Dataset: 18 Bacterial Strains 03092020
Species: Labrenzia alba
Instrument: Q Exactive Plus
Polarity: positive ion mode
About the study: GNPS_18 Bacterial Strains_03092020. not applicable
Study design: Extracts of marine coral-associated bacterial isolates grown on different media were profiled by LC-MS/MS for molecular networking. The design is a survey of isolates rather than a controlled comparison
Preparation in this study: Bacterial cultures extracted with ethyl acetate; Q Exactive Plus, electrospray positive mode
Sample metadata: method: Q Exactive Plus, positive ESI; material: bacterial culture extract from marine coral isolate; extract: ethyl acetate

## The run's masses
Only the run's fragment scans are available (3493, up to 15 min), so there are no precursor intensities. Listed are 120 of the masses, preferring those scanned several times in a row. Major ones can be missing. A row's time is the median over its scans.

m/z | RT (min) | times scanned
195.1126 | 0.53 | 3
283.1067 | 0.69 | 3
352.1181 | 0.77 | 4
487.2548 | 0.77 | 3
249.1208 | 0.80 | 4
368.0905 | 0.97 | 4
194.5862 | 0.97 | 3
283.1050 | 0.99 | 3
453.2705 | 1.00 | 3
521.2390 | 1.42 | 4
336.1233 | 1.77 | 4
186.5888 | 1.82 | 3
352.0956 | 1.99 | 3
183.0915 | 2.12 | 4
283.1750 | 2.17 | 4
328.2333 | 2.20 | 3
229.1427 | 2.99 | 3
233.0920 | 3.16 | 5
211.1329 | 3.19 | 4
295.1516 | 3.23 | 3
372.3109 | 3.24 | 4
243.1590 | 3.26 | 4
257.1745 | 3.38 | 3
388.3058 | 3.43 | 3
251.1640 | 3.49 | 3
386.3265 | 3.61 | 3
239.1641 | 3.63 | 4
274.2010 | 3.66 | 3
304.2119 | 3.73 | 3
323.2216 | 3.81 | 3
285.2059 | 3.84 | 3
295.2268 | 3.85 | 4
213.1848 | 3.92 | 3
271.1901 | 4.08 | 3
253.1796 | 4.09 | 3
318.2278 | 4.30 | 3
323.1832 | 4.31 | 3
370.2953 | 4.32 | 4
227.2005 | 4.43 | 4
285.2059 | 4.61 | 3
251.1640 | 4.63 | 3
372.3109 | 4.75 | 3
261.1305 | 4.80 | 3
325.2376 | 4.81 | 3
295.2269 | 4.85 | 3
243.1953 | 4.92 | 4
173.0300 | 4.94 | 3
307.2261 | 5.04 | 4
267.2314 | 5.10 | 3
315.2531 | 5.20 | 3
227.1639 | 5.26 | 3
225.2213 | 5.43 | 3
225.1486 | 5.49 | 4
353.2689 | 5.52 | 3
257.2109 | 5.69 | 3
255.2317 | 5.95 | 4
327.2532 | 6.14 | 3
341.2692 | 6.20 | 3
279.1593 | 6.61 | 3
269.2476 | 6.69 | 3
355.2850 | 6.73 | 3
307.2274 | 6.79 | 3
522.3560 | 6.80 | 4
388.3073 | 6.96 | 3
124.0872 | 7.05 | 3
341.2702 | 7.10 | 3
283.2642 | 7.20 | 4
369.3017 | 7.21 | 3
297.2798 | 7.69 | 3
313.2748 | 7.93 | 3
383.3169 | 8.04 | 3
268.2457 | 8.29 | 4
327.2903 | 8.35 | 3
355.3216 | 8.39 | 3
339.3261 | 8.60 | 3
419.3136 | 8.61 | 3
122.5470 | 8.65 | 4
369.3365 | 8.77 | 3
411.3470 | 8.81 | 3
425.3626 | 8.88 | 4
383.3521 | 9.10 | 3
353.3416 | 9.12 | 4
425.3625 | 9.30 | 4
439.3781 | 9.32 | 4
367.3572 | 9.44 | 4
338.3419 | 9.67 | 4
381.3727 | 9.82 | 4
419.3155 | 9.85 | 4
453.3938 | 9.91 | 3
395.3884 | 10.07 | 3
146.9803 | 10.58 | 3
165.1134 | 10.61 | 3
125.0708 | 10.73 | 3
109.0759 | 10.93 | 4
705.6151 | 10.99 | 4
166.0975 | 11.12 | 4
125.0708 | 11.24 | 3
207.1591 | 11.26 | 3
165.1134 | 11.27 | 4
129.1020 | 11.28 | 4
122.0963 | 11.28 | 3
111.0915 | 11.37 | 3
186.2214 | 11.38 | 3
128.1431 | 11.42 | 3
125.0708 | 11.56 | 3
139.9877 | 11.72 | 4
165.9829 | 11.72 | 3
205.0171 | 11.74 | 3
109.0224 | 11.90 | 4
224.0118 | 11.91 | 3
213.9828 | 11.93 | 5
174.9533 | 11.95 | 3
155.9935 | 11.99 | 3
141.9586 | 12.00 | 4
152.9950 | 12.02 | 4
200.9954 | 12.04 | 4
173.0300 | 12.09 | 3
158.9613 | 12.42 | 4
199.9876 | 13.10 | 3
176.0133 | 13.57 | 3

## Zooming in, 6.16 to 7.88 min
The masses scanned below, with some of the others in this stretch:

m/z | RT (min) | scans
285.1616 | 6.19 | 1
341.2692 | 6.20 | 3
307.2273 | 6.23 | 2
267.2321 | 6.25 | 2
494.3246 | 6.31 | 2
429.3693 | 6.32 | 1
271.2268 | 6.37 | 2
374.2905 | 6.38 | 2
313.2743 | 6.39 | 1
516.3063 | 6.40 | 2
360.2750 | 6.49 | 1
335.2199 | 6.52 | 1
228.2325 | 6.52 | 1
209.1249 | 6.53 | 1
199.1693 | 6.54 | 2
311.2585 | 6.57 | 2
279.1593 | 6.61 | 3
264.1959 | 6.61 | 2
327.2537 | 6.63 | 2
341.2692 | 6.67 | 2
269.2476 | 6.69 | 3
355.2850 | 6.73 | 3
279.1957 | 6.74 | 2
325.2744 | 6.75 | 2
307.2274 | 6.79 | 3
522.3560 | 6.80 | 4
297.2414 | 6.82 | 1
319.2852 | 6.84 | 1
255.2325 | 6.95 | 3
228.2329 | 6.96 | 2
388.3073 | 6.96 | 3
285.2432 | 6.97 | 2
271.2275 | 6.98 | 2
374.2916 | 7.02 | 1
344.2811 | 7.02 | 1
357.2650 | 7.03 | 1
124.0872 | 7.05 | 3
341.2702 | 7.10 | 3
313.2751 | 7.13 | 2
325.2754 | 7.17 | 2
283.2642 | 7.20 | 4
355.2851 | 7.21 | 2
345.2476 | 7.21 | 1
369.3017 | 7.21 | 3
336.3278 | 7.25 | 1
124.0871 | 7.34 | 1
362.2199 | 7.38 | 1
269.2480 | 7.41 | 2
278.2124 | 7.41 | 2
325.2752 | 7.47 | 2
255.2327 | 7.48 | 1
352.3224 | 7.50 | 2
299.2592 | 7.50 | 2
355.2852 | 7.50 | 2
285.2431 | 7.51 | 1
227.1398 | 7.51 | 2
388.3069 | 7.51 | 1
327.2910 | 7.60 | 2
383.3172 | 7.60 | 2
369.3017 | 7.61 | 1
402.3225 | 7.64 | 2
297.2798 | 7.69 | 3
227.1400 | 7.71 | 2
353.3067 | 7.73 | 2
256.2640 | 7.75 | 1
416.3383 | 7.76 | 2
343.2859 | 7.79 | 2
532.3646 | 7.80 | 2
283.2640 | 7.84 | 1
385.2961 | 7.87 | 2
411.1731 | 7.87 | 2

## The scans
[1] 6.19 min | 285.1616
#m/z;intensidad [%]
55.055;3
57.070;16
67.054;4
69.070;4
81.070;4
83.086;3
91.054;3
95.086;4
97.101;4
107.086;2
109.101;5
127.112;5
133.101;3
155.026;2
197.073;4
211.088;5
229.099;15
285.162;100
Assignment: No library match. Formula candidates: C16H26ClO2+, score 0.28. Mass differences fit C4H8 to 229.099. Low-mass fragments fit 133.101 C10H13+, 127.112 C8H15O+, 109.101 C8H13+, 107.086 C8H11+, 97.101 C7H13+, 95.086 C7H11+, 91.054 C7H7+, 83.086 C6H11+, 81.070 C6H9+, 69.070 C5H9+, 67.054 C5H7+, 57.070 C4H9+, 55.055 C4H7+.

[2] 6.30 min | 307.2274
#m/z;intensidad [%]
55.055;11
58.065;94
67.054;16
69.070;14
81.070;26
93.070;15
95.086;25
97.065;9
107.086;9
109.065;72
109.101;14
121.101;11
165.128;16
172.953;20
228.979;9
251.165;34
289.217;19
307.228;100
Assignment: Ion formula C19H31O3+; adduct and structure open. Estimated probability 1.00.
Annotated peaks: 55.055 = C4H7+; 67.054 = C5H7+; 69.070 = C5H9+; 81.070 = C6H9+; 93.070 = C7H9+; 95.086 = C7H11+; 97.065 = C6H9O+; 107.086 = C8H11+; 109.065 = C7H9O+; 109.101 = C8H13+; 165.128 = C11H17O+; 251.165 = C15H23O3+; 289.217 = C19H29O2+; 307.228 = C19H31O3+ precursor

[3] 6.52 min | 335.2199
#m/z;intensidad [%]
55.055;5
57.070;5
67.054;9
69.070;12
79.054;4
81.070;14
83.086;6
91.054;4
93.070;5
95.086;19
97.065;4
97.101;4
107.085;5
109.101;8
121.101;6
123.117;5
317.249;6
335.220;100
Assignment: C18H32NaO4+; most likely C18H32O4 as [M+Na]+. No structure assigned. Estimated probability 0.73.
Annotated peaks: 55.055 = C4H7+; 57.070 = C4H9+; 67.054 = C5H7+; 69.070 = C5H9+; 79.054 = C6H7+; 81.070 = C6H9+; 83.086 = C6H11+; 91.054 = C7H7+; 93.070 = C7H9+; 95.086 = C7H11+; 97.065 = C6H9O+; 97.101 = C7H13+; 107.085 = C8H11+; 109.101 = C8H13+; 123.117 = C9H15+; 335.220 = C18H32NaO4+ precursor

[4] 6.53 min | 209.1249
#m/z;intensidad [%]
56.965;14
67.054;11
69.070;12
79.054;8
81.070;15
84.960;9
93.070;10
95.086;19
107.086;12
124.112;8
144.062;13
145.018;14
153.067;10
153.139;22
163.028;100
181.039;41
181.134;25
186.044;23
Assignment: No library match. No confident formula. Low-mass fragments fit 153.139 C9H17N2+, 124.112 C8H14N+, 95.086 C7H11+, 81.070 C6H9+, 69.070 C5H9+, 67.054 C5H7+.

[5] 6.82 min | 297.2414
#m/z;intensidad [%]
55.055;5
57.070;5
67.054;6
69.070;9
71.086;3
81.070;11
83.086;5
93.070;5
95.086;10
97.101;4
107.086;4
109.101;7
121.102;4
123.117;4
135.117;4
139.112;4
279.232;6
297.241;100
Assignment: Tentatively the lipid FA 18:1;O2 (C18H34O4, [M+H-H2O]+). Estimated probability 0.53.
Annotated peaks: 55.055 = C4H7+; 57.070 = C4H9+; 67.054 = C5H7+; 69.070 = C5H9+; 71.086 = C5H11+; 81.070 = C6H9+; 83.086 = C6H11+; 93.070 = C7H9+; 95.086 = C7H11+; 97.101 = C7H13+; 107.086 = C8H11+; 109.101 = C8H13+; 123.117 = C9H15+; 135.117 = C10H15+; 139.112 = C9H15O+; 279.232 = C18H31O2+; 297.241 = C18H33O3+ precursor

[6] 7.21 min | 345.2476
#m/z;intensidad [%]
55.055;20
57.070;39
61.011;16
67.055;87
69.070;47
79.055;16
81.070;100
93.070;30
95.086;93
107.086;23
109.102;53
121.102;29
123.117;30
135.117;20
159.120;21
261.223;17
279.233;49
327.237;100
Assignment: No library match. No confident formula. Mass differences fit H2O to 327.237. Low-mass fragments fit 135.117 C10H15+, 123.117 C9H15+, 109.102 C8H13+, 107.086 C8H11+, 95.086 C7H11+, 93.070 C7H9+, 81.070 C6H9+, 79.055 C6H7+, 69.070 C5H9+, 67.055 C5H7+, 57.070 C4H9+, 55.055 C4H7+.

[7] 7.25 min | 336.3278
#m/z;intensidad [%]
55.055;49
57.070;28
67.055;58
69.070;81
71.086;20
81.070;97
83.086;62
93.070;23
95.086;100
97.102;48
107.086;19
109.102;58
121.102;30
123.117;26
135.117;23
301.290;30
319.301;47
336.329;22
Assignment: Tentatively the lipid FA 22:2 amide (C22H41NO, [M+H]+). Estimated probability 0.61.
Annotated peaks: 55.055 = C4H7+; 57.070 = C4H9+; 67.055 = C5H7+; 69.070 = C5H9+; 71.086 = C5H11+; 81.070 = C6H9+; 83.086 = C6H11+; 93.070 = C7H9+; 95.086 = C7H11+; 97.102 = C7H13+; 107.086 = C8H11+; 109.102 = C8H13+; 123.117 = C9H15+; 135.117 = C10H15+; 301.290 = C22H37+; 319.301 = C22H39O+; 336.329 = C22H42NO+ precursor

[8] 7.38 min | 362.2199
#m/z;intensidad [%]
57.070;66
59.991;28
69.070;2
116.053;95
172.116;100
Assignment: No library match. Formula candidates: C18H36NO2S2+, score 0.28. Low-mass fragments fit 57.070 C4H9+.

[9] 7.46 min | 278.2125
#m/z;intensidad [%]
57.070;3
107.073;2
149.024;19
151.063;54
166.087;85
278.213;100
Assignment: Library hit: 2-Ethylhexyl 4-(dimethylamino)benzoate; C17H27NO2; [M+H]+; CCCCC(CC)COC(=O)c1ccc(N(C)C)cc1. The spectrum does not separate it from Terbucarb (CNC(=O)Oc1c(C(C)(C)C)cc(C)cc1C(C)(C)C).
Annotated peaks: 151.063 = C8H9NO2+•; 166.087 = C9H12NO2+; 278.213 = C17H28NO2+ precursor

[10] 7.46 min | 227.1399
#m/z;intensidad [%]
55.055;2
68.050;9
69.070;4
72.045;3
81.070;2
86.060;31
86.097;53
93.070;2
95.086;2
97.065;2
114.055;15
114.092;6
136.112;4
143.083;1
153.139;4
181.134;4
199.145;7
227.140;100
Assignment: Level 3: C11H18N2O3 | [M+H]+ | cyclo(L-Leu-L-4-Hyp) or isomer | CC(C)CC1NC(=O)C2CC(O)CN2C1=O.
Annotated peaks: 68.050 = C4H6N+; 86.060 = C4H8NO+; 86.097 = C5H12N+; 114.055 = C5H8NO2+; 114.092 = C6H12NO+; 136.112 = C9H14N+; 153.139 = C9H17N2+; 181.134 = C10H17N2O+; 199.145 = C10H19N2O2+; 227.140 = C11H19N2O3+ precursor

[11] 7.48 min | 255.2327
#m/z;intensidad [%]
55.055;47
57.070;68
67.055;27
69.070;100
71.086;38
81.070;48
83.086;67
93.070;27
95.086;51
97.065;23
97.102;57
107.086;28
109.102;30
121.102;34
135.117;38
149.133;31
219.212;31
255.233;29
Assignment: Ion formula C16H31O2+; adduct and structure open. Estimated probability 1.00.
Annotated peaks: 55.055 = C4H7+; 57.070 = C4H9+; 67.055 = C5H7+; 69.070 = C5H9+; 71.086 = C5H11+; 81.070 = C6H9+; 83.086 = C6H11+; 93.070 = C7H9+; 95.086 = C7H11+; 97.065 = C6H9O+; 97.102 = C7H13+; 107.086 = C8H11+; 109.102 = C8H13+; 135.117 = C10H15+; 219.212 = C16H27+; 255.233 = C16H31O2+ precursor

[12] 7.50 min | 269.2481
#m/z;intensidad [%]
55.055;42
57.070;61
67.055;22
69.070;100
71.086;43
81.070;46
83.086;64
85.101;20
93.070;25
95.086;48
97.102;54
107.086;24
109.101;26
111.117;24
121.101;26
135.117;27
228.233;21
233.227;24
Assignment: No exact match. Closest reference: FA 14:1 ([M+H]+ 227.2006), shifted by +42.0470 (+C3H6). So [M+H]+ of C17H32O2. Most simply C3H6 more (longer chain), position undetermined.
Annotated peaks: 55.055 = C4H7+; 57.070 = C4H9+; 67.055 = C5H7+; 69.070 = C5H9+; 71.086 = C5H11+; 81.070 = C6H9+; 83.086 = C6H11+; 85.101 = C6H13+; 93.070 = C7H9+; 95.086 = C7H11+; 97.102 = C7H13+; 107.086 = C8H11+; 109.101 = C8H13+; 111.117 = C8H15+; 135.117 = C10H15+; 233.227 = C17H29+

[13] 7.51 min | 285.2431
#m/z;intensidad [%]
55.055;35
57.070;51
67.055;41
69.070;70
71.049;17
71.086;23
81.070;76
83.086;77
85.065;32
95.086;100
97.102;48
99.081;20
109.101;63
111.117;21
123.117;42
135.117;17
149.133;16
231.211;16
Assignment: Ion formula C17H33O3+; adduct and structure open. Estimated probability 1.00.
Annotated peaks: 55.055 = C4H7+; 57.070 = C4H9+; 67.055 = C5H7+; 69.070 = C5H9+; 71.049 = C4H7O+; 71.086 = C5H11+; 81.070 = C6H9+; 83.086 = C6H11+; 85.065 = C5H9O+; 95.086 = C7H11+; 97.102 = C7H13+; 99.081 = C6H11O+; 109.101 = C8H13+; 111.117 = C8H15+; 123.117 = C9H15+; 135.117 = C10H15+; 149.133 = C11H17+; 231.211 = C17H27+

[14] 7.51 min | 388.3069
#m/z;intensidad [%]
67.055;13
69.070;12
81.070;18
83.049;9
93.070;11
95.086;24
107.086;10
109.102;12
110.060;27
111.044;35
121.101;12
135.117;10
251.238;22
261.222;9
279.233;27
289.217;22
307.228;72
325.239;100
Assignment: Ion formula C21H42NO5+; adduct and structure open. Estimated probability 1.00.
Annotated peaks: 67.055 = C5H7+; 69.070 = C5H9+; 81.070 = C6H9+; 83.049 = C5H7O+; 93.070 = C7H9+; 95.086 = C7H11+; 107.086 = C8H11+; 109.102 = C8H13+; 111.044 = C6H7O2+; 135.117 = C10H15+; 251.238 = C17H31O+; 261.222 = C18H29O+; 279.233 = C18H31O2+; 289.217 = C19H29O2+; 307.228 = C19H31O3+; 325.239 = C19H33O4+

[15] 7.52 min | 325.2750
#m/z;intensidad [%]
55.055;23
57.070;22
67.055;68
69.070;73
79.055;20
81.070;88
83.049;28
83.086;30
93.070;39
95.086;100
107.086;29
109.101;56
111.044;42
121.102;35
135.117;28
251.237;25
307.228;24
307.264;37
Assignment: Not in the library, but it fragments like FA 18:2;O offset by +28.0313 = +C2H4. So [M+H]+ of C20H36O3. Likely change: C2H4 more (chain two carbons longer, or two methyls). Treat the relationship as a lead only.
Annotated peaks: 55.055 = C4H7+; 57.070 = C4H9+; 67.055 = C5H7+; 69.070 = C5H9+; 79.055 = C6H7+; 81.070 = C6H9+; 83.049 = C5H7O+; 83.086 = C6H11+; 93.070 = C7H9+; 95.086 = C7H11+; 107.086 = C8H11+; 109.101 = C8H13+; 135.117 = C10H15+; 307.264 = C20H35O2+

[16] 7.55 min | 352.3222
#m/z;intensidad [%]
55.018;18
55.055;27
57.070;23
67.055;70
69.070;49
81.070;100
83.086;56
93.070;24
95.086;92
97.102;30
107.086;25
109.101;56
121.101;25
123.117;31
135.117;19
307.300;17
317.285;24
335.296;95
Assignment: C22H42NO2+; most likely C22H38O2 as [M+NH4]+. No structure assigned. Estimated probability 0.90.
Annotated peaks: 55.018 = C3H3O+; 55.055 = C4H7+; 57.070 = C4H9+; 67.055 = C5H7+; 69.070 = C5H9+; 81.070 = C6H9+; 83.086 = C6H11+; 93.070 = C7H9+; 95.086 = C7H11+; 97.102 = C7H13+; 107.086 = C8H11+; 109.101 = C8H13+; 123.117 = C9H15+; 135.117 = C10H15+; 307.300 = C21H39O+; 317.285 = C22H37O+; 335.296 = C22H39O2+

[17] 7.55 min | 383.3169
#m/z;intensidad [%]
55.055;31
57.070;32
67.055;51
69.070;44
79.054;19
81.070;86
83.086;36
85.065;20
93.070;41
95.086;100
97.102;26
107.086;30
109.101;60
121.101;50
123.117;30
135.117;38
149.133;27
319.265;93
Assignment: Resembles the [M+H]+ spectrum of MG 18:3 (m/z 353.2686); the precursor differs by +C2H6. So [M+H]+ of C23H42O4. The link is tentative.
Annotated peaks: 55.055 = C4H7+; 57.070 = C4H9+; 67.055 = C5H7+; 69.070 = C5H9+; 79.054 = C6H7+; 81.070 = C6H9+; 83.086 = C6H11+; 85.065 = C5H9O+; 93.070 = C7H9+; 95.086 = C7H11+; 97.102 = C7H13+; 107.086 = C8H11+; 109.101 = C8H13+; 123.117 = C9H15+; 135.117 = C10H15+; 149.133 = C11H17+

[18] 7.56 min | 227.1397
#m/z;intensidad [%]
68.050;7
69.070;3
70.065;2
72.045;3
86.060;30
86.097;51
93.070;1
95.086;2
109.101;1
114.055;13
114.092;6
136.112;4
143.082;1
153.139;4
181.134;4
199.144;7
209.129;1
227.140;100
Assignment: Formula C11H18N2O3, ion [M+H]+. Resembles cyclo(L-Leu-L-4-Hyp) (N1C(=O)C2CC(O)CN2C(=O)C1CC(C)C) but not peak for peak; possibly an isomer.
Annotated peaks: 68.050 = C4H6N+; 86.060 = C4H8NO+; 86.097 = C5H12N+; 114.055 = C5H8NO2+; 114.092 = C6H12NO+; 136.112 = C9H14N+; 143.082 = C6H11N2O2+; 153.139 = C9H17N2+; 181.134 = C10H17N2O+; 199.144 = C10H19N2O2+; 227.140 = C11H19N2O3+ precursor

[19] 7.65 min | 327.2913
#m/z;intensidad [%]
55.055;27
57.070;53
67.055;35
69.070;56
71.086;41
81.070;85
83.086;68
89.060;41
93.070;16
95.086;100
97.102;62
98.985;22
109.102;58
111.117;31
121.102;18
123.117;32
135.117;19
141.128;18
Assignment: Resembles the [M+H-H2O]+ spectrum of MG 18:1 (m/z 339.2894); the precursor differs by -C. Ion formula C20H39O3+. The formula is firmer than the structure.
Annotated peaks: 55.055 = C4H7+; 57.070 = C4H9+; 67.055 = C5H7+; 69.070 = C5H9+; 71.086 = C5H11+; 81.070 = C6H9+; 83.086 = C6H11+; 93.070 = C7H9+; 95.086 = C7H11+; 97.102 = C7H13+; 109.102 = C8H13+; 111.117 = C8H15+; 123.117 = C9H15+; 135.117 = C10H15+; 141.128 = C9H17O+

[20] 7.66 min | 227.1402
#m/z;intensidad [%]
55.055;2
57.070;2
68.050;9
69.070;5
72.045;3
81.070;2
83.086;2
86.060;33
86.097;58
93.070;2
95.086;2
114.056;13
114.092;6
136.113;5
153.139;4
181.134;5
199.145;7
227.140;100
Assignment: Level 3: C11H18N2O3 | [M+H]+ | cyclo(L-Leu-L-4-Hyp) or isomer | CC(C)CC1NC(=O)C2CC(O)CN2C1=O.
Annotated peaks: 68.050 = C4H6N+; 86.060 = C4H8NO+; 86.097 = C5H12N+; 114.056 = C5H8NO2+; 114.092 = C6H12NO+; 136.113 = C9H14N+; 153.139 = C9H17N2+; 181.134 = C10H17N2O+; 199.145 = C10H19N2O2+; 227.140 = C11H19N2O3+ precursor

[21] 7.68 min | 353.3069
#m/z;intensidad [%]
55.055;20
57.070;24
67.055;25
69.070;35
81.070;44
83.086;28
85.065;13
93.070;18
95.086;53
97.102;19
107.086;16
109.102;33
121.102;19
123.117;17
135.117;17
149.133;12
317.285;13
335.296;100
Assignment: Ion formula C22H41O3+; adduct and structure open. Estimated probability 0.99.
Annotated peaks: 55.055 = C4H7+; 57.070 = C4H9+; 67.055 = C5H7+; 69.070 = C5H9+; 81.070 = C6H9+; 83.086 = C6H11+; 85.065 = C5H9O+; 93.070 = C7H9+; 95.086 = C7H11+; 97.102 = C7H13+; 107.086 = C8H11+; 109.102 = C8H13+; 123.117 = C9H15+; 135.117 = C10H15+; 149.133 = C11H17+; 317.285 = C22H37O+; 335.296 = C22H39O2+

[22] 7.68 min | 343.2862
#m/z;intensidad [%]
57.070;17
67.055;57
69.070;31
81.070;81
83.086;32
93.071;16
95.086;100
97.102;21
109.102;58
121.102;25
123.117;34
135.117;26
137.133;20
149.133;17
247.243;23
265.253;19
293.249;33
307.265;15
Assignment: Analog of FA 18:1;O2; mass difference +28.0313, +C2H4. Likely C20H38O4, observed as [M+H]+. Suggests C2H4 more (chain two carbons longer, or two methyls). Treat the relationship as a lead only.
Annotated peaks: 57.070 = C4H9+; 67.055 = C5H7+; 69.070 = C5H9+; 81.070 = C6H9+; 83.086 = C6H11+; 93.071 = C7H9+; 95.086 = C7H11+; 97.102 = C7H13+; 109.102 = C8H13+; 123.117 = C9H15+; 135.117 = C10H15+; 137.133 = C10H17+; 149.133 = C11H17+

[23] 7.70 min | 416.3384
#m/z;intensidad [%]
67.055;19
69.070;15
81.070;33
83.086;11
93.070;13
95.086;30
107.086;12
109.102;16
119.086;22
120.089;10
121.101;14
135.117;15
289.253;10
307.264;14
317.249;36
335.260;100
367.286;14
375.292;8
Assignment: C23H46NO5+; most likely C23H42O5 as [M+NH4]+. No structure assigned. Estimated probability 0.96.
Annotated peaks: 67.055 = C5H7+; 69.070 = C5H9+; 81.070 = C6H9+; 83.086 = C6H11+; 93.070 = C7H9+; 95.086 = C7H11+; 107.086 = C8H11+; 109.102 = C8H13+; 119.086 = C9H11+; 135.117 = C10H15+; 289.253 = C20H33O+; 307.264 = C20H35O2+; 317.249 = C21H33O2+; 335.260 = C21H35O3+; 367.286 = C22H39O4+

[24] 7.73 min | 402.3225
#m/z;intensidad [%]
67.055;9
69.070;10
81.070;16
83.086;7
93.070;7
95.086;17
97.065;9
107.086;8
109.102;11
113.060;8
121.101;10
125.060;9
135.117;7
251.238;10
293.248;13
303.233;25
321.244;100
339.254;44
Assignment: C22H44NO5+; most likely C22H40O5 as [M+NH4]+. No structure assigned. Estimated probability 0.95.
Annotated peaks: 67.055 = C5H7+; 69.070 = C5H9+; 81.070 = C6H9+; 83.086 = C6H11+; 93.070 = C7H9+; 95.086 = C7H11+; 97.065 = C6H9O+; 107.086 = C8H11+; 109.102 = C8H13+; 113.060 = C6H9O2+; 125.060 = C7H9O2+; 135.117 = C10H15+; 251.238 = C17H31O+; 293.248 = C19H33O2+; 303.233 = C20H31O2+; 321.244 = C20H33O3+; 339.254 = C20H35O4+

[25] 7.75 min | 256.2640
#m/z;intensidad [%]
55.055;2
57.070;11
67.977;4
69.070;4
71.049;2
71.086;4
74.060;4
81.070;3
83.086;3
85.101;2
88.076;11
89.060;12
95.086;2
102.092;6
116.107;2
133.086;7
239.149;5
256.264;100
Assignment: Ion formula C16H34NO+; adduct and structure open. Estimated probability 1.00.
Annotated peaks: 55.055 = C4H7+; 57.070 = C4H9+; 69.070 = C5H9+; 71.049 = C4H7O+; 71.086 = C5H11+; 74.060 = C3H8NO+; 81.070 = C6H9+; 83.086 = C6H11+; 85.101 = C6H13+; 88.076 = C4H10NO+; 95.086 = C7H11+; 102.092 = C5H12NO+; 116.107 = C6H14NO+; 256.264 = C16H34NO+ precursor

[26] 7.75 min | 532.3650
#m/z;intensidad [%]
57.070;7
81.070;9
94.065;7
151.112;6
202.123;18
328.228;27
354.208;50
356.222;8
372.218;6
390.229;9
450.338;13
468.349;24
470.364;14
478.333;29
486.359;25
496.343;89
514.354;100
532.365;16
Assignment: Tentative composition C31H50NO6+. Estimated probability 0.51.
Annotated peaks: 57.070 = C4H9+; 81.070 = C6H9+; 94.065 = C6H8N+; 151.112 = C10H15O+; 202.123 = C13H16NO+; 328.228 = C21H30NO2+; 356.222 = C22H30NO3+; 372.218 = C22H30NO4+; 390.229 = C22H32NO5+; 450.338 = C30H44NO2+; 468.349 = C30H46NO3+; 470.364 = C30H48NO3+; 478.333 = C31H44NO3+; 486.359 = C30H48NO4+; 496.343 = C31H46NO4+; 514.354 = C31H48NO5+; 532.365 = C31H50NO6+ precursor

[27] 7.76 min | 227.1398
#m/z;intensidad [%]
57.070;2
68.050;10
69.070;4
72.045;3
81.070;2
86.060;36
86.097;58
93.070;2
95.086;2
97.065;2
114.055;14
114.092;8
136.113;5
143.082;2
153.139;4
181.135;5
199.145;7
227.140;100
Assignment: Formula C11H18N2O3, ion [M+H]+. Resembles cyclo(L-Leu-L-4-Hyp) (CC(C)CC1NC(=O)C2CC(O)CN2C1=O) but not peak for peak; possibly an isomer.
Annotated peaks: 68.050 = C4H6N+; 86.060 = C4H8NO+; 86.097 = C5H12N+; 114.055 = C5H8NO2+; 114.092 = C6H12NO+; 136.113 = C9H14N+; 143.082 = C6H11N2O2+; 153.139 = C9H17N2+; 181.135 = C10H17N2O+; 199.145 = C10H19N2O2+; 227.140 = C11H19N2O3+ precursor

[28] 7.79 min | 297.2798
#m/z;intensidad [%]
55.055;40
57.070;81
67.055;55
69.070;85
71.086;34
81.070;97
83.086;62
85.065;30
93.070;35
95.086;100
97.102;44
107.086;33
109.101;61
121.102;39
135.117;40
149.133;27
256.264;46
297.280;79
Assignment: Ion formula C19H37O2+; adduct and structure open. Estimated probability 1.00.
Annotated peaks: 55.055 = C4H7+; 57.070 = C4H9+; 67.055 = C5H7+; 69.070 = C5H9+; 71.086 = C5H11+; 81.070 = C6H9+; 83.086 = C6H11+; 85.065 = C5H9O+; 93.070 = C7H9+; 95.086 = C7H11+; 97.102 = C7H13+; 107.086 = C8H11+; 109.101 = C8H13+; 135.117 = C10H15+; 149.133 = C11H17+; 297.280 = C19H37O2+ precursor

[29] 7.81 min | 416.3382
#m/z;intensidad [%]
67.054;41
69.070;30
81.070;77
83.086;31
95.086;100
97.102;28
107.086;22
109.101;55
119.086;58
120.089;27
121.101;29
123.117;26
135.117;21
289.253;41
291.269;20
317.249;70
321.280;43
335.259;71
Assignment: C23H46NO5+; most likely C23H42O5 as [M+NH4]+. No structure assigned. Estimated probability 0.97.
Annotated peaks: 67.054 = C5H7+; 69.070 = C5H9+; 81.070 = C6H9+; 83.086 = C6H11+; 95.086 = C7H11+; 97.102 = C7H13+; 107.086 = C8H11+; 109.101 = C8H13+; 119.086 = C9H11+; 123.117 = C9H15+; 135.117 = C10H15+; 289.253 = C20H33O+; 291.269 = C20H35O+; 321.280 = C21H37O2+; 335.259 = C21H35O3+

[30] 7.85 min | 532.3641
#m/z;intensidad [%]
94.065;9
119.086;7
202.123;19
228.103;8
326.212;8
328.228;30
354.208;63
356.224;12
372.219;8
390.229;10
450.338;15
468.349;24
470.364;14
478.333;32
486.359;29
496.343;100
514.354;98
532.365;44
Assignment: Tentative composition C31H50NO6+. Estimated probability 0.51.
Annotated peaks: 94.065 = C6H8N+; 119.086 = C9H11+; 202.123 = C13H16NO+; 228.103 = C14H14NO2+; 326.212 = C21H28NO2+; 328.228 = C21H30NO2+; 356.224 = C22H30NO3+; 390.229 = C22H32NO5+; 450.338 = C30H44NO2+; 468.349 = C30H46NO3+; 470.364 = C30H48NO3+; 478.333 = C31H44NO3+; 486.359 = C30H48NO4+; 496.343 = C31H46NO4+; 514.354 = C31H48NO5+; 532.365 = C31H50NO6+ precursor

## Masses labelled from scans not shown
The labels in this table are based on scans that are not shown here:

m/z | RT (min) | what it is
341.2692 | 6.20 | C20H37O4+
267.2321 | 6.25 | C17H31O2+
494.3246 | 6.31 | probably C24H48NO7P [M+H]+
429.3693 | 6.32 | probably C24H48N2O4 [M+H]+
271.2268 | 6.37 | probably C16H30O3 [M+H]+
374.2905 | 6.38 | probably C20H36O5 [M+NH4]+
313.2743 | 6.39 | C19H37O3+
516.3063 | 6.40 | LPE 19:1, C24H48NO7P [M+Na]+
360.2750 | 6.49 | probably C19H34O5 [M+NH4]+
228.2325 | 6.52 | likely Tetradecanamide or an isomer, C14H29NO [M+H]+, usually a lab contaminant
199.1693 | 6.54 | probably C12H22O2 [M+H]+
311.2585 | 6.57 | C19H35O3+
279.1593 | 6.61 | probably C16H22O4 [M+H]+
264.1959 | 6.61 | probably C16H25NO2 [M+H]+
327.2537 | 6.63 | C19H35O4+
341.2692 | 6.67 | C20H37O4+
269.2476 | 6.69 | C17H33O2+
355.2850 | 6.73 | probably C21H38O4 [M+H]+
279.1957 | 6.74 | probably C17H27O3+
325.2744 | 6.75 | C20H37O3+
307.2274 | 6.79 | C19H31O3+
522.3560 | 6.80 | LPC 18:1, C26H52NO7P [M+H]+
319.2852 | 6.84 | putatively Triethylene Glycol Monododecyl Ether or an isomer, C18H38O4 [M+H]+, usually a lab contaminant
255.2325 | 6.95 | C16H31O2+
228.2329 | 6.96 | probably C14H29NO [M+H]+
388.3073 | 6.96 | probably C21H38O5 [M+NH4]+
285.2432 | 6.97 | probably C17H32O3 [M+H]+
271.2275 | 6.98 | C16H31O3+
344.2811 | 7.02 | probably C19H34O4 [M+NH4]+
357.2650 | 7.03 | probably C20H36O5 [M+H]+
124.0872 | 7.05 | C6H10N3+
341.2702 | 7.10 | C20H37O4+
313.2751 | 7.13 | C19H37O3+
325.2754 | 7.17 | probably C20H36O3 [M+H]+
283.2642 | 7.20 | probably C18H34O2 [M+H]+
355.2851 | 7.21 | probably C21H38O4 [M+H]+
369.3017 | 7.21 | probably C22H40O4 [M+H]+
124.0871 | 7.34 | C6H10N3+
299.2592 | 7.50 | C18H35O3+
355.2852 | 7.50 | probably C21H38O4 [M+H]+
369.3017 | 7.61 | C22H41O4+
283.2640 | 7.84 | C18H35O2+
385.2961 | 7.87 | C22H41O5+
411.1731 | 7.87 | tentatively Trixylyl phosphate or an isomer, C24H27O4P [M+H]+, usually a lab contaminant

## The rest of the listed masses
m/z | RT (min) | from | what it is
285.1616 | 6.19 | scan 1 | unknown
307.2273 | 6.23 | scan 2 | C19H31O3+
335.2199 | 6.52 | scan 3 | probably C18H32O4 [M+Na]+
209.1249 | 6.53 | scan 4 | unknown
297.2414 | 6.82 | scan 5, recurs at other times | tentatively FA 18:1;O2, C18H34O4 [M+H-H2O]+ (perhaps background, or a peak's tail)
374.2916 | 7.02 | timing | probably [M+NH4]+ of the molecule that gives 357.2650 (C20H36O5)
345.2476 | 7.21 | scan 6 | unknown
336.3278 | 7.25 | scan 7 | tentatively FA 22:2 amide, C22H41NO [M+H]+, usually a lab contaminant
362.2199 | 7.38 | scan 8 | unknown
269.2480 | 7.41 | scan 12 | probably C17H32O2 [M+H]+
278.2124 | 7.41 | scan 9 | putatively 2-Ethylhexyl 4-(dimethylamino)benzoate or an isomer, C17H27NO2 [M+H]+
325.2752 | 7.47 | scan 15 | probably C20H36O3 [M+H]+
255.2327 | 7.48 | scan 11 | C16H31O2+
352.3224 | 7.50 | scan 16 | probably C22H38O2 [M+NH4]+
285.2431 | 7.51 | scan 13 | C17H33O3+
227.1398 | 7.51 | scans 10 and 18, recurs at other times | tentatively cyclo(L-Leu-L-4-Hyp) or an isomer, C11H18N2O3 [M+H]+ (perhaps background, or a peak's tail)
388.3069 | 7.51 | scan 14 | C21H42NO5+
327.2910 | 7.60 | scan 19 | C20H39O3+
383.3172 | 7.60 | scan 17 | probably C23H42O4 [M+H]+
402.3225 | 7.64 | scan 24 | probably C22H40O5 [M+NH4]+
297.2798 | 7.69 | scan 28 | C19H37O2+
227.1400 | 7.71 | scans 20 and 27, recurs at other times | tentatively cyclo(L-Leu-L-4-Hyp) or an isomer, C11H18N2O3 [M+H]+ (perhaps background, or a peak's tail)
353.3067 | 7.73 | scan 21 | C22H41O3+
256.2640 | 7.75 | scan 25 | C16H34NO+
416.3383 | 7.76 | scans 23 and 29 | probably C23H42O5 [M+NH4]+
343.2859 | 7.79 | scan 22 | probably C20H38O4 [M+H]+
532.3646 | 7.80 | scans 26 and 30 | tentatively C31H50NO6+

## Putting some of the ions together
- At 7.03 min, 2 masses probably come from one molecule, C20H36O5: 357.2650 [M+H]+ and 374.2916 [M+NH4]+.